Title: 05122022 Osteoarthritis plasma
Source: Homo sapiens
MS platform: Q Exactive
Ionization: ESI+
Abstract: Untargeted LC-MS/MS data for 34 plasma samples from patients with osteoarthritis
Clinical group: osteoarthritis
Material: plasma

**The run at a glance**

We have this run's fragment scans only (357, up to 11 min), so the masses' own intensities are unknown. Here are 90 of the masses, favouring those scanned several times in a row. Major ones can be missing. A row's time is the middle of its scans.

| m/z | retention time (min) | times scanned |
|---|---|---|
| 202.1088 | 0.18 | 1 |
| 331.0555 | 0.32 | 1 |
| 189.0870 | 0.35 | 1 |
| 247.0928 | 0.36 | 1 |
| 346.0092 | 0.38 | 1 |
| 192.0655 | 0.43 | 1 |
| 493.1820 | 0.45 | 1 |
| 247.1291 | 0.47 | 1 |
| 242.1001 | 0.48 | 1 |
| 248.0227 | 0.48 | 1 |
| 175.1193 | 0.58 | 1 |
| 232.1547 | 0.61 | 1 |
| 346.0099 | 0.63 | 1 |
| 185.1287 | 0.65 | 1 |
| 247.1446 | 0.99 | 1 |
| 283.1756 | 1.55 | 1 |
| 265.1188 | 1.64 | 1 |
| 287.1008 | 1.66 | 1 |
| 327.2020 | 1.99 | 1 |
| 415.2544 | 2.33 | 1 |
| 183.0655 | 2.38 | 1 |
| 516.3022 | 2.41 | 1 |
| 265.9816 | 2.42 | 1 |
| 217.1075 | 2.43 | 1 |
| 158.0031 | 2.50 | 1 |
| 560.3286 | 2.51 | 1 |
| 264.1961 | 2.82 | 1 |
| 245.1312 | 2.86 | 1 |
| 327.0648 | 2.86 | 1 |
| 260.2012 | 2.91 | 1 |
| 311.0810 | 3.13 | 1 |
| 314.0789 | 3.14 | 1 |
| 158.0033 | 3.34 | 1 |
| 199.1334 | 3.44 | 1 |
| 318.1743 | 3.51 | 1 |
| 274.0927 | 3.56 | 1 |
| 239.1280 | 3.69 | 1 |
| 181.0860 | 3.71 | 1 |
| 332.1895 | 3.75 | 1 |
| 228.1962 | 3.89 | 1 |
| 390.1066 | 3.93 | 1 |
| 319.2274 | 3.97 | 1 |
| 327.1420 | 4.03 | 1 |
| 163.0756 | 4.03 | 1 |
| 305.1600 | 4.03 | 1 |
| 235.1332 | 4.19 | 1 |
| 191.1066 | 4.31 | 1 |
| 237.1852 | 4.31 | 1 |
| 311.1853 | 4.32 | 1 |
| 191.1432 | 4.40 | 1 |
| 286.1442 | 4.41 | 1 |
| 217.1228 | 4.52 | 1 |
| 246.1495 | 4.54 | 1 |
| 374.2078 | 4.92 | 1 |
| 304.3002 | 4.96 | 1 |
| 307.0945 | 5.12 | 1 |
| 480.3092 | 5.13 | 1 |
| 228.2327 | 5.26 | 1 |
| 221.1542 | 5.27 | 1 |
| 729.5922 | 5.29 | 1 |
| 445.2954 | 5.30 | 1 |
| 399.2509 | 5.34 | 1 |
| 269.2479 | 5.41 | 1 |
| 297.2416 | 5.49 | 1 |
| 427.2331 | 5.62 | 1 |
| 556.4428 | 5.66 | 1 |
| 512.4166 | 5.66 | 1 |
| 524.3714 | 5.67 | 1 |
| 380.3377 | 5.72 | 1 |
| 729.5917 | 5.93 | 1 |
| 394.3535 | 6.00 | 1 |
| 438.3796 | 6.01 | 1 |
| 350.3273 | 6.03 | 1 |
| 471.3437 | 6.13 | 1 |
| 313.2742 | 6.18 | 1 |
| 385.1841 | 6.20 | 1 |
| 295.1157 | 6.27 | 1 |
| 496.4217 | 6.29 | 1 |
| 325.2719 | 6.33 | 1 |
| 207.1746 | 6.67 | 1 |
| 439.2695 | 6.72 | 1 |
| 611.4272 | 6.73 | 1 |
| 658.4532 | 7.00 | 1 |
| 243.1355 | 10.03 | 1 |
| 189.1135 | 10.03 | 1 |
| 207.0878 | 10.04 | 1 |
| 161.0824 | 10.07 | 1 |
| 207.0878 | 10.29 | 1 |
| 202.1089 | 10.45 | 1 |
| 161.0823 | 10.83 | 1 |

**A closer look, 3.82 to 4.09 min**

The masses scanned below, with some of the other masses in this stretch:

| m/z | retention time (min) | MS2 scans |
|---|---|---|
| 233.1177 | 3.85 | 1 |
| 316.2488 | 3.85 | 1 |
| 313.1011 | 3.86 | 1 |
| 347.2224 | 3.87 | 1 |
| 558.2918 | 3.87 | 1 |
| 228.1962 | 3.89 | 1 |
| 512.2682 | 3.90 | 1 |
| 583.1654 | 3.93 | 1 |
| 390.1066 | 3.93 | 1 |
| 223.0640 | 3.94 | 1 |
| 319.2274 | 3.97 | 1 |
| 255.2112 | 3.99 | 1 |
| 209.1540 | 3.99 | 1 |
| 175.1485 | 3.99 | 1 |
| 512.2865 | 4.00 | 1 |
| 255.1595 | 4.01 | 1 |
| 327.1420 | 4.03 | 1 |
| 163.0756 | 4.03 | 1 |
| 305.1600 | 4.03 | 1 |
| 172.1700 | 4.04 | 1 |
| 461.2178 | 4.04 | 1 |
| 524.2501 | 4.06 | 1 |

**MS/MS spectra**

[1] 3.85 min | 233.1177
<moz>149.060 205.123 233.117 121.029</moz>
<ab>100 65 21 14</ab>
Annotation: Ion formula C14H17O3+; adduct and structure open. Class: Organooxygen compounds.
Peak assignments: 121.029 C7H5O2+; 149.060 C9H9O2+ loss of C5H8O; 205.123 C13H17O2+ loss of CO; 233.117 precursor

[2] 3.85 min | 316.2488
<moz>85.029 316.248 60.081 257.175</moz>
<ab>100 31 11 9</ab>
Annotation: Fragments are those of a acylcarnitine. Mass fits CAR 10:0, C17H33NO4, as [M+H]+. The spectrum gives chain length, not branching or attachment site.
Peak assignments: 60.081 C3H10N+; 85.029 C4H5O2+; 257.175 C14H25O4+ loss of C3H9N; 316.248 precursor

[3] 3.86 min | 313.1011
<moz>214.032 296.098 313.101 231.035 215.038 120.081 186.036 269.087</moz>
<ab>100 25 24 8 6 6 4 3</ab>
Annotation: Ion formula probably C17H17N2O2S+.
Peak assignments: 120.081 C8H10N+; 214.032 C12H8NOS+ loss of C5H9NO; 296.098 C17H16N2OS+•; 313.101 precursor

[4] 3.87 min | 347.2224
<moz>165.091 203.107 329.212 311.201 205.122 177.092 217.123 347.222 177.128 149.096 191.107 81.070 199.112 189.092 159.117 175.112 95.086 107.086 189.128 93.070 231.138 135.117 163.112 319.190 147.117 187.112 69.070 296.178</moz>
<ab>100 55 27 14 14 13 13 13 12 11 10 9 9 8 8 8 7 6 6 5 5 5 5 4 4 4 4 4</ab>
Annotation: Ion formula C21H31O4+; adduct and structure open.
Peak assignments: 81.070 C6H9+; 93.070 C7H9+; 95.086 C7H11+; 107.086 C8H11+; 135.117 C10H15+; 147.117 C11H15+; 149.096 C10H13O+; 159.117 C12H15+; 163.112 C11H15O+; 165.091 C10H13O2+; 175.112 C12H15O+; 177.092 C11H13O2+; 177.128 C12H17O+; 189.092 C12H13O2+; 189.128 C13H17O+; 191.107 C12H15O2+; 199.112 C14H15O+; 203.107 C13H15O2+; 205.122 C13H17O2+; 217.123 C14H17O2+; 231.138 C15H19O2+; 311.201 C21H27O2+ loss of 2 H2O; 319.190 C19H27O4+ loss of C2H4; 329.212 C21H29O3+ loss of H2O; 347.222 precursor

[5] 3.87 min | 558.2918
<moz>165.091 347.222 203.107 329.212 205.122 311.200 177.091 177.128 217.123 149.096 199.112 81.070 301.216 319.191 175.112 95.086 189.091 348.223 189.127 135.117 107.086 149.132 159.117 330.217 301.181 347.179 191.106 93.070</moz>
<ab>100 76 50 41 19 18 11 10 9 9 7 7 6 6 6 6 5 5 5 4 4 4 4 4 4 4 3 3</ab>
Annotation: Ion C27H44NO11+, likely [M+NH4]+ of C27H40O11; structure open.
Peak assignments: 81.070 C6H9+; 95.086 C7H11+; 107.086 C8H11+; 135.117 C10H15+; 149.096 C10H13O+; 149.132 C11H17+; 159.117 C12H15+; 165.091 C10H13O2+; 175.112 C12H15O+; 177.091 C11H13O2+; 177.128 C12H17O+; 189.091 C12H13O2+; 189.127 C13H17O+; 199.112 C14H15O+; 203.107 C13H15O2+; 205.122 C13H17O2+; 217.123 C14H17O2+; 301.216 C20H29O2+; 319.191 C19H27O4+; 329.212 C21H29O3+; 347.222 C21H31O4+

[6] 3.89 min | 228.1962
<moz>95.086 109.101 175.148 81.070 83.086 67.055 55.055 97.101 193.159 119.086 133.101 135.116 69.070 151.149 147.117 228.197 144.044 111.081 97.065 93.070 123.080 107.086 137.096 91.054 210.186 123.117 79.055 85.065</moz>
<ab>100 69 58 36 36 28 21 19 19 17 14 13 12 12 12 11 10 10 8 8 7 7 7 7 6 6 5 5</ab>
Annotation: Ion formula C13H26NO2+; adduct and structure open. Class: Fatty Acyls.
Peak assignments: 55.055 C4H7+; 67.055 C5H7+; 69.070 C5H9+; 79.055 C6H7+; 81.070 C6H9+; 83.086 C6H11+; 85.065 C5H9O+; 91.054 C7H7+; 93.070 C7H9+; 95.086 C7H11+; 97.065 C6H9O+; 97.101 C7H13+; 107.086 C8H11+; 109.101 C8H13+; 111.081 C7H11O+; 119.086 C9H11+; 123.080 C8H11O+; 123.117 C9H15+; 133.101 C10H13+; 135.116 C10H15+; 147.117 C11H15+; 151.149 C11H19+ loss of C2H7NO2; 175.148 C13H19+ loss of 2 H2O + NH3; 193.159 C13H21O+ loss of H2O + NH3; 210.186 C13H24NO+ loss of H2O; 228.197 precursor

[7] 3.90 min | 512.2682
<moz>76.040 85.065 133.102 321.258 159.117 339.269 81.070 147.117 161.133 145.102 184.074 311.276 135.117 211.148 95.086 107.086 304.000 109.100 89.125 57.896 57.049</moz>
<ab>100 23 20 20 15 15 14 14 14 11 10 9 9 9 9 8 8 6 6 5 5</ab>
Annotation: Ion formula probably C26H42NO7S+. Class: Steroids and steroid derivatives.
Peak assignments: 76.040 C2H6NO2+; 81.070 C6H9+; 85.065 C5H9O+; 95.086 C7H11+; 107.086 C8H11+; 109.100 C8H13+; 133.102 C10H13+; 135.117 C10H15+; 145.102 C11H13+; 147.117 C11H15+; 159.117 C12H15+; 161.133 C12H17+; 211.148 C16H19+; 321.258 C24H33+; 339.269 C24H35O+
Structure candidates, most likely first: CC(CCC(=O)NCC(=O)O)C1CCC2C3CC=C4CC(OS(=O)(=O)O)CCC4(C)C3CCC12C as [M+H]+, p=0.27; CC(CCC(=O)NCC(=O)O)C1CCC2C3C(O)CC4CC(OS(=O)(=O)O)CCC4(C)C3CCC12C as [M+H-H2O]+, p=0.05; other, p=0.68

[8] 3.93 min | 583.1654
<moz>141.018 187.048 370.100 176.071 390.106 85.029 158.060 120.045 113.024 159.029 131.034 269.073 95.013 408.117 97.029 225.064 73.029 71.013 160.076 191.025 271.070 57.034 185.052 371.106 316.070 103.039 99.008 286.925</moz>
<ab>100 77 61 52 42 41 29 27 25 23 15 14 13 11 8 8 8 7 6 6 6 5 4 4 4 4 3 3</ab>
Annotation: Ion formula probably C25H26F3N4O9+.
Peak assignments: 57.034 C3H5O+; 71.013 C3H3O2+; 73.029 C3H5O2+; 85.029 C4H5O2+; 95.013 C5H3O2+; 97.029 C5H5O2+; 120.045 C7H6NO+; 131.034 C5H7O4+; 141.018 C6H5O4+; 158.060 C10H8NO+; 160.076 C10H10NO+; 176.071 C10H10NO2+; 408.117 C19H17F3N3O4+

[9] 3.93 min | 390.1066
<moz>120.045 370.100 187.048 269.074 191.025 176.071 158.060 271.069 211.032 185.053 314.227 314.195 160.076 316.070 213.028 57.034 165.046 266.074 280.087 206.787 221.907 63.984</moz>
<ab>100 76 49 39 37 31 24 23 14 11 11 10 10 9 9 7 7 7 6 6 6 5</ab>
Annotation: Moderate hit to Ostarine, CC(O)(COc1ccc(C#N)cc1)C(=O)Nc1ccc(C#N)c(C(F)(F)F)c1; C19H14F3N3O3 as [M+H]+. The formula is firmer than the structure.
Peak assignments: 57.034 C3H5O+; 120.045 C7H6NO+; 158.060 C10H8NO+; 185.053 C8H7F2N2O+; 187.048 C8H6F3N2+; 213.028 C9H4F3N2O+; 269.074 C12H11F2N2O3+; 271.069 C12H10F3N2O2+; 316.070 C16H9F3N3O+ loss of C3H6O2; 370.100 C19H14F2N3O3+ loss of HF

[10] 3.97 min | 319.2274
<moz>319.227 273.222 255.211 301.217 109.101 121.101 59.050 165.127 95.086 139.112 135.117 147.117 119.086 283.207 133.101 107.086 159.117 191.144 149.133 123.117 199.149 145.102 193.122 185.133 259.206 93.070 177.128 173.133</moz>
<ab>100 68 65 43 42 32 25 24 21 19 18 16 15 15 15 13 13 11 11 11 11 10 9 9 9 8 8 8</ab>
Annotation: Ion formula C20H31O3+; adduct and structure open. Class: Prenol lipids.
Peak assignments: 59.050 C3H7O+; 93.070 C7H9+; 95.086 C7H11+; 107.086 C8H11+; 109.101 C8H13+; 119.086 C9H11+; 121.101 C9H13+; 123.117 C9H15+; 133.101 C10H13+; 135.117 C10H15+; 139.112 C9H15O+; 145.102 C11H13+; 147.117 C11H15+; 149.133 C11H17+; 159.117 C12H15+; 165.127 C11H17O+; 173.133 C13H17+; 177.128 C12H17O+; 185.133 C14H17+; 191.144 C13H19O+; 193.122 C12H17O2+; 199.149 C15H19+; 255.211 C19H27+ loss of CH2O2 + H2O; 259.206 C18H27O+ loss of C2H4O2; 273.222 C19H29O+ loss of CH2O2; 283.207 C20H27O+ loss of 2 H2O; 301.217 C20H29O2+ loss of H2O; 319.227 precursor

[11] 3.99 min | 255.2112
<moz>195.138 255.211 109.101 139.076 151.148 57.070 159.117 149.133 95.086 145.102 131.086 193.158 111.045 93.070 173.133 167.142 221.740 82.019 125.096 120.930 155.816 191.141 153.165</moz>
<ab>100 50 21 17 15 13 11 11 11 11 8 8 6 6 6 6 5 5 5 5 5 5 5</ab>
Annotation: Ion formula C19H27+; adduct and structure open. A better scan would help confirm this.

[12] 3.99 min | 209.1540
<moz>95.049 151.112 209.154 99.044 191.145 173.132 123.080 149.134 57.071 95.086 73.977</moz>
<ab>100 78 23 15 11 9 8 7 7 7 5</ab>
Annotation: Ion formula C13H21O2+; adduct and structure open.
Peak assignments: 57.071 C4H9+; 95.049 C6H7O+; 95.086 C7H11+; 99.044 C5H7O2+; 123.080 C8H11O+ loss of C5H10O; 149.134 C11H17+ loss of C2H4O2; 151.112 C10H15O+ loss of C3H6O; 173.132 C13H17+ loss of 2 H2O; 209.154 precursor

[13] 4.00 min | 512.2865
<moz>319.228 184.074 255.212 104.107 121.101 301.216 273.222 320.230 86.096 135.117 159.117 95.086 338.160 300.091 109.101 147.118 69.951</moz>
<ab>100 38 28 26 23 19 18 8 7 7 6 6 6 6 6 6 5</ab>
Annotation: Candidate ion formulas, none certain: C26H42NO9+ 0.83. Under C26H42NO9+: peaks explained: 338.160 C17H24NO6+, 319.228 C20H31O3+, 301.216 C20H29O2+, 273.222 C19H29O+, 255.212 C19H27+, 159.117 C12H15+, 147.118 C11H15+, 135.117 C10H15+, 121.101 C9H13+, 109.101 C8H13+, 104.107 C5H14NO+, 95.086 C7H11+, 86.096 C5H12N+.

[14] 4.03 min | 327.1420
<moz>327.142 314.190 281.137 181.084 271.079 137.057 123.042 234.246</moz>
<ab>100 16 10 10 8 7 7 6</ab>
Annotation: Ion formula probably C14H24NaO7+.
Peak assignments: 123.042 C5H8NaO2+; 137.057 C6H10NaO2+; 181.084 C8H14NaO3+; 271.079 C10H16NaO7+ loss of C4H8; 281.137 C13H22NaO5+ loss of CH2O2; 327.142 precursor

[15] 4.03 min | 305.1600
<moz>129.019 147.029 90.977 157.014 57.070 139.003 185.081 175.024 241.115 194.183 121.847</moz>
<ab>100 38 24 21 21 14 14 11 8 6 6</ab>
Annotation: [M+H]+ of C14H24O7; a weak lead is 5-butoxy-3-butoxycarbonyl-3-hydroxy-5-oxopentanoic acid, CCCCOC(=O)CC(O)(CC(=O)O)C(=O)OCCCC or something close to it. Class: Carboxylic acids and derivatives.
Peak assignments: 57.070 C4H9+; 129.019 C5H5O4+; 147.029 C5H7O5+; 157.014 C6H5O5+; 175.024 C6H7O6+; 185.081 C9H13O4+
Structure candidates for C14H24O7 [M+H]+, most likely first: 5-butoxy-3-butoxycarbonyl-3-hydroxy-5-oxopentanoic acid, CCCCOC(=O)CC(O)(CC(=O)O)C(=O)OCCCC, p=0.36; 1,3-Dibutyl citrate, CCCCOC(=O)CC(O)(CC(=O)OCCCC)C(=O)O, p=0.22; CCCCOC(=O)CC(O)(CC(=O)OCC)C(=O)OCC, p=0.03; other, p=0.39

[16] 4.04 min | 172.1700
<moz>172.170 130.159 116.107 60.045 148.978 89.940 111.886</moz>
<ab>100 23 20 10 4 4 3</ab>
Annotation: Tentatively N,N-Dibutylacetamide, CCCCN(CCCC)C(C)=O (C10H21NO, [M+H]+). Class: Carboxylic acids and derivatives.
Peak assignments: 60.045 C2H6NO+; 116.107 C6H14NO+ loss of C4H8; 130.159 C8H20N+ loss of C2H2O; 172.170 precursor
Structure candidates for C10H21NO [M+H]+, most likely first: N,N-Dibutylacetamide, CCCCN(CCCC)C(C)=O, p=0.64; other, p=0.36

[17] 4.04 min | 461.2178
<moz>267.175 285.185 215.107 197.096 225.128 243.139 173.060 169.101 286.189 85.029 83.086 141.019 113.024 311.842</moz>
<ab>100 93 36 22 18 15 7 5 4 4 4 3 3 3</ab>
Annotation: Ion C25H33O8+, likely [M+H]+ of C25H32O8; structure open.
Peak assignments: 85.029 C4H5O2+; 169.101 C13H13+; 173.060 C11H9O2+; 197.096 C14H13O+; 215.107 C14H15O2+; 225.128 C16H17O+; 267.175 C19H23O+; 285.185 C19H25O2+

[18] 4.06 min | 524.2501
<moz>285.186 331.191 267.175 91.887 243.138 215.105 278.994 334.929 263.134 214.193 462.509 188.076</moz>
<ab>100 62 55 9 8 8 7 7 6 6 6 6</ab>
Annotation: Ion C26H38NO10+, likely [M+NH4]+ of C26H34O10; structure open.
Peak assignments: 243.138 C16H19O2+; 267.175 C19H23O+; 285.186 C19H25O2+; 331.191 C20H27O4+

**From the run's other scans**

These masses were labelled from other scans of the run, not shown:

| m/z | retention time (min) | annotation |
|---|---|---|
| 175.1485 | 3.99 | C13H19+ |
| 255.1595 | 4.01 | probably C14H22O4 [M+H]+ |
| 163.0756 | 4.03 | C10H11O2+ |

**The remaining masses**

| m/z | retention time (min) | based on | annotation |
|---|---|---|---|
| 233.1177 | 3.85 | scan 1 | C14H17O3+ |
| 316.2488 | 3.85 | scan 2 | CAR 10:0, C17H33NO4 [M+H]+ |
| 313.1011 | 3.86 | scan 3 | tentatively C17H17N2O2S+ |
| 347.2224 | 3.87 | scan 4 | C21H31O4+ |
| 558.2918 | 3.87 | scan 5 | probably C27H40O11 [M+NH4]+ |
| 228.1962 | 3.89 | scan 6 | C13H26NO2+ |
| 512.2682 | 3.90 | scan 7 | tentatively C26H42NO7S+ |
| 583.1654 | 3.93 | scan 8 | tentatively C25H26F3N4O9+ |
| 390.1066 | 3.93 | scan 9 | tentatively Ostarine or an isomer, C19H14F3N3O3 [M+H]+ |
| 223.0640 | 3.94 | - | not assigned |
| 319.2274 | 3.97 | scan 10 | C20H31O3+ |
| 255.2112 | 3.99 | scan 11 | probably C19H27+ |
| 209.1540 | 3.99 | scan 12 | C13H21O2+ |
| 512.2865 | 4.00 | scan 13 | not assigned |
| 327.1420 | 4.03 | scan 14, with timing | probably [M+Na]+ of the molecule that gives 305.1600 (C14H24O7) |
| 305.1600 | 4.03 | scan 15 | tentatively 5-butoxy-3-butoxycarbonyl-3-hydroxy-5-oxopentanoic acid or an isomer, C14H24O7 [M+H]+ |
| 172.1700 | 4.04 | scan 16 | tentatively N,N-Dibutylacetamide, C10H21NO [M+H]+, usually a lab contaminant |
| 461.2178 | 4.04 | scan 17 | probably C25H32O8 [M+H]+ |
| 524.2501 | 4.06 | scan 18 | probably C26H34O10 [M+NH4]+ |

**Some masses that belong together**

- At 4.03 min, 2 masses probably come from one molecule, tentatively 5-butoxy-3-butoxycarbonyl-3-hydroxy-5-oxopentanoic acid or an isomer (C14H24O7): 305.1600 [M+H]+ and 327.1420 [M+Na]+.